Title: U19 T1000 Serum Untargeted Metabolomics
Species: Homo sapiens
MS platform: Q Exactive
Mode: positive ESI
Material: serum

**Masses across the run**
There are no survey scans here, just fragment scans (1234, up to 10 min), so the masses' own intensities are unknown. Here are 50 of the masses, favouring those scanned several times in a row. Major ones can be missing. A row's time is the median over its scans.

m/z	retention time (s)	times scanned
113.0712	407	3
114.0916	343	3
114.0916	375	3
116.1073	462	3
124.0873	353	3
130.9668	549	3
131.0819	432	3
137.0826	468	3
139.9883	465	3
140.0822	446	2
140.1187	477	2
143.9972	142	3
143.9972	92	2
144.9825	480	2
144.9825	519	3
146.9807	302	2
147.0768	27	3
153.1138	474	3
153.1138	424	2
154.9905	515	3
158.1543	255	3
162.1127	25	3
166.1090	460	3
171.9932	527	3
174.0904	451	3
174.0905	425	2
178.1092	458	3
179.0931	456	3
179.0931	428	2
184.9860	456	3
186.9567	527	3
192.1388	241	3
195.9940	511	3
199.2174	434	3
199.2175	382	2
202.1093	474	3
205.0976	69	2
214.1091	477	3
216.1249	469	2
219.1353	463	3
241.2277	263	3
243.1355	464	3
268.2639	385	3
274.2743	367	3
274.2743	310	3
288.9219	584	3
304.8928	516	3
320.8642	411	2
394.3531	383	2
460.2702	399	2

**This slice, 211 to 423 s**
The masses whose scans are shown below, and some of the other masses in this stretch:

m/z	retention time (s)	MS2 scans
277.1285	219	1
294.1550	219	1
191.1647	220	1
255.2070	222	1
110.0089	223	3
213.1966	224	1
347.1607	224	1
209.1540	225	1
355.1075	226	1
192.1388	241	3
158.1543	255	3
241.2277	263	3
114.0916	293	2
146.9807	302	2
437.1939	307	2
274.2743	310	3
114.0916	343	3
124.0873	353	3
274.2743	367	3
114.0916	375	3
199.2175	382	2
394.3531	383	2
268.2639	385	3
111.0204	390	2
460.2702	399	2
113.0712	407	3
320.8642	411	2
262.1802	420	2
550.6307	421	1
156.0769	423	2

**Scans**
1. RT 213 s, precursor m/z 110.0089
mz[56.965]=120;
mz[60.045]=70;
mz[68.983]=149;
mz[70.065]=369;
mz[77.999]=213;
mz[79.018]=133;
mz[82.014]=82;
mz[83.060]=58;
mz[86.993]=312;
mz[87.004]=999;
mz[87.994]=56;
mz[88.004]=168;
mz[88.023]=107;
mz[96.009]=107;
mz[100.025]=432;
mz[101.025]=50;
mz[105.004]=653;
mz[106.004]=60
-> Probably not a sample metabolite as such: magnesium adduct ion, MgC3H4NO2+. Estimated probability 0.94.

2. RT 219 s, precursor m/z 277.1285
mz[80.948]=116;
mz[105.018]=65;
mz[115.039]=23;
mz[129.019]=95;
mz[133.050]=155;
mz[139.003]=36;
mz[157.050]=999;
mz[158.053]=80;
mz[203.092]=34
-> Triethyl citrate, C12H20O7, [M+H]+, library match (level 2). SMILES CCOC(=O)CC(O)(CC(=O)OCC)C(=O)OCC. (Organic acids and derivatives / Carboxylic acids and derivatives).
Assigned peaks: 105.018 C3H5O4+ | 115.039 C5H7O3+ | 129.019 C5H5O4+ | 133.050 C5H9O4+ | 157.050 C7H9O4+ | 203.092 C9H15O5+ loss of C3H6O2

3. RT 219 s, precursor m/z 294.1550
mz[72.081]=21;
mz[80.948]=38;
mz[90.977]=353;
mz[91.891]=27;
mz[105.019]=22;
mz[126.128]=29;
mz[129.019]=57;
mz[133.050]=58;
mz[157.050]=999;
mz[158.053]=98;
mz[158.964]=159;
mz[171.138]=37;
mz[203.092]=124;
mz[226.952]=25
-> Appears at about the same time as scan 2, and together they fit one molecule, C12H20O7, as [M+H]+ there and [M+NH4]+ here. [M+NH4]+ of C12H20O7, probably Triethyl citrate, CCOC(=O)CC(O)(CC(=O)OCC)C(=O)OCC. Estimated probability 0.89. Class: Carboxylic acids and derivatives.
Ranked candidates for C12H20O7 [M+NH4]+: Triethyl citrate, CCOC(=O)CC(O)(CC(=O)OCC)C(=O)OCC 89% | other 11%
Assigned peaks: 129.019 C5H5O4+ | 133.050 C5H9O4+ | 157.050 C7H9O4+ | 203.092 C9H15O5+ loss of C3H9NO2

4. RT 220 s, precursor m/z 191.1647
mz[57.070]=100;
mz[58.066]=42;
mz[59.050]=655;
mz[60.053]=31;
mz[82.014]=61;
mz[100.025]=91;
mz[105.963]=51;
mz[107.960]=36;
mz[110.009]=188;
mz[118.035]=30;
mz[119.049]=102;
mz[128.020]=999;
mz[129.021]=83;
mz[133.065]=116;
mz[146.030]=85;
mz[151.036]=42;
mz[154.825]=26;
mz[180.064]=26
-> Likely formula C10H22O3 ([M+H]+, ion C10H23O3+). Some main peaks are unassigned, so the spectrum may be mixed.

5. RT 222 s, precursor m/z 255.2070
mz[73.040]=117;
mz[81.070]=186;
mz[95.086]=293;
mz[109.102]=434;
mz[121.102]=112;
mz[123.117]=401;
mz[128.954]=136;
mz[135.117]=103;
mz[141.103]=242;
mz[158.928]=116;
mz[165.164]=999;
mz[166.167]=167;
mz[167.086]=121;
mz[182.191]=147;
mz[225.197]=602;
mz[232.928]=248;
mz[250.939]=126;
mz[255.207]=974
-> Best ion formula, uncertain: C14H27N2O2+. Estimated probability 0.85.
Assigned peaks: 73.040 C2H5N2O+ | 81.070 C6H9+ | 95.086 C7H11+ | 109.102 C8H13+ | 121.102 C9H13+ | 123.117 C9H15+ | 135.117 C10H15+ | 141.103 C7H13N2O+ | 165.164 C12H21+ loss of C2H6N2O2 | 182.191 C12H24N+ loss of C2H3NO2 | 225.197 C13H25N2O+ loss of CH2O | 255.207 C14H27N2O2+ (precursor)

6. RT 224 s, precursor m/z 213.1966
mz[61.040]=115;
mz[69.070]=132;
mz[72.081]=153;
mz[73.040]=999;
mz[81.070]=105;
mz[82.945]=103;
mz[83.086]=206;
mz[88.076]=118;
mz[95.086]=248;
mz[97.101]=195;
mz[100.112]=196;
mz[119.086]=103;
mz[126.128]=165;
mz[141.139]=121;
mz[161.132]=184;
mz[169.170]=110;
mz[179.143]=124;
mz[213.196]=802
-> Likely formula C12H24N2O ([M+H]+, ion C12H25N2O+). Estimated probability 0.86.
Assigned peaks: 69.070 C5H9+ | 72.081 C4H10N+ | 73.040 C2H5N2O+ | 81.070 C6H9+ | 83.086 C6H11+ | 88.076 C4H10NO+ | 95.086 C7H11+ | 97.101 C7H13+ | 100.112 C6H14N+ | 126.128 C8H16N+ loss of C4H9NO | 141.139 C8H17N2+ loss of C4H8O | 169.170 C10H21N2+ loss of C2H4O | 213.196 C12H25N2O+ (precursor)

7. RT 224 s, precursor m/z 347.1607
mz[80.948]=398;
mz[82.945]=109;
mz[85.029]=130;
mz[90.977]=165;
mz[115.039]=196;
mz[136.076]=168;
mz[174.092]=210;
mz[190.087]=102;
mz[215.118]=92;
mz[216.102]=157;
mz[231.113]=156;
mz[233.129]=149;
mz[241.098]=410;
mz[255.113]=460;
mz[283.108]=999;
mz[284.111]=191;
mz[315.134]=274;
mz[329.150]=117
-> Likely formula C18H22N2O5 ([M+H]+, ion C18H23N2O5+). Estimated probability 0.89.
Assigned peaks: 85.029 C4H5O2+ | 115.039 C5H7O3+ | 136.076 C8H10NO+ | 174.092 C11H12NO+ | 190.087 C11H12NO2+ | 215.118 C13H15N2O+ | 216.102 C13H14NO2+ | 231.113 C13H15N2O2+ | 233.129 C13H17N2O2+ | 241.098 C14H13N2O2+ | 255.113 C15H15N2O2+ loss of C3H8O3 | 283.108 C16H15N2O3+ | 315.134 C17H19N2O4+ loss of CH4O | 329.150 C18H21N2O4+ loss of H2O

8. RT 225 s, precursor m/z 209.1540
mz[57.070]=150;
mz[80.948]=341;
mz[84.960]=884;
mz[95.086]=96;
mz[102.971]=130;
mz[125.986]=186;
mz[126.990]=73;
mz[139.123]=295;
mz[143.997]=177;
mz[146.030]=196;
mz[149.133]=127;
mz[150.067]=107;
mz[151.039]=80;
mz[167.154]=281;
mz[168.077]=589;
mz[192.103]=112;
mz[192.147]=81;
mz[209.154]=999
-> Best ion formula, uncertain: C13H21O2+. A better scan would help confirm this. Some main peaks are unassigned, so the spectrum may be mixed.

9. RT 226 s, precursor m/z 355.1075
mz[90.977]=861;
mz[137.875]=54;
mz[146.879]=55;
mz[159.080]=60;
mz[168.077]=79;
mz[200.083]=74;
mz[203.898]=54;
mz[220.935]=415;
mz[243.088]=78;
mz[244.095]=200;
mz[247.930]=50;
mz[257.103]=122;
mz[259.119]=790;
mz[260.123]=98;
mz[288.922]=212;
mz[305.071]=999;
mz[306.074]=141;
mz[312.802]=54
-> Likely formula C14H18N4O5S ([M+H]+, ion C14H19N4O5S+). A better scan would help confirm this. Estimated probability 0.90.
Assigned peaks: 159.080 C11H11O+ | 168.077 C7H10N3O2+ | 200.083 C11H10N3O+ | 243.088 C12H11N4O2+ | 244.095 C12H12N4O2+• | 257.103 C13H13N4O2+ | 259.119 C13H15N4O2+ loss of CH4O3S | 305.071 C13H13N4O3S+

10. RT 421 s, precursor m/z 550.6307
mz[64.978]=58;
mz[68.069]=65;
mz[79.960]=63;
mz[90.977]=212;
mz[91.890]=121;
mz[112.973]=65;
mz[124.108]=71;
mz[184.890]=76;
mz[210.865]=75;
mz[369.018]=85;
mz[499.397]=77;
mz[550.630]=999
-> Reads as inorganic or metal-containing ion. Estimated probability 0.65.

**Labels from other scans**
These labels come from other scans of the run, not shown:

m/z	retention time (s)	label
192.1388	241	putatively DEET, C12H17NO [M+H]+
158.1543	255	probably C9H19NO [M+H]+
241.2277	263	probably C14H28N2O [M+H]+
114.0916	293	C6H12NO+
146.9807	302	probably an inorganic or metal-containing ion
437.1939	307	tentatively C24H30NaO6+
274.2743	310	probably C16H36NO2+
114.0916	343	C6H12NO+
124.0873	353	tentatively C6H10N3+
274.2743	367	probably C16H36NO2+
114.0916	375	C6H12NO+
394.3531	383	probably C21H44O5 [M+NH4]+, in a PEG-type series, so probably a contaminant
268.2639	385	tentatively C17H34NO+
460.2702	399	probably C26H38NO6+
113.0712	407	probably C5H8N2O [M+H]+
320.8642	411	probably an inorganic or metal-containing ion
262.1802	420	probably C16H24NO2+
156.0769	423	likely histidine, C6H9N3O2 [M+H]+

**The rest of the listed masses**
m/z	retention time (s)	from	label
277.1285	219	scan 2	putatively Triethyl citrate, C12H20O7 [M+H]+, usually a lab contaminant
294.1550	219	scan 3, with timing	probably [M+NH4]+ of the molecule that gives 277.1285 (putatively Triethyl citrate), usually a lab contaminant
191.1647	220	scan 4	probably C10H22O3 [M+H]+ (the spectrum may be mixed)
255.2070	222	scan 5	tentatively C14H27N2O2+
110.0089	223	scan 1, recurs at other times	probably a magnesium adduct ion (perhaps background, or a peak's tail)
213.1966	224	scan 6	probably C12H24N2O [M+H]+
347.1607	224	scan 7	probably C18H22N2O5 [M+H]+
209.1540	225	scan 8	tentatively C13H21O2+ (the spectrum may be mixed)
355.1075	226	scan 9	probably C14H18N4O5S [M+H]+
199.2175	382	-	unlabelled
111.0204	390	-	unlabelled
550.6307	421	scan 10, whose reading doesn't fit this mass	unlabelled

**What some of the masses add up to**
- At 219 s, 2 masses probably come from one molecule, putatively Triethyl citrate (C12H20O7), usually a lab contaminant: 277.1285 [M+H]+ and 294.1550 [M+NH4]+.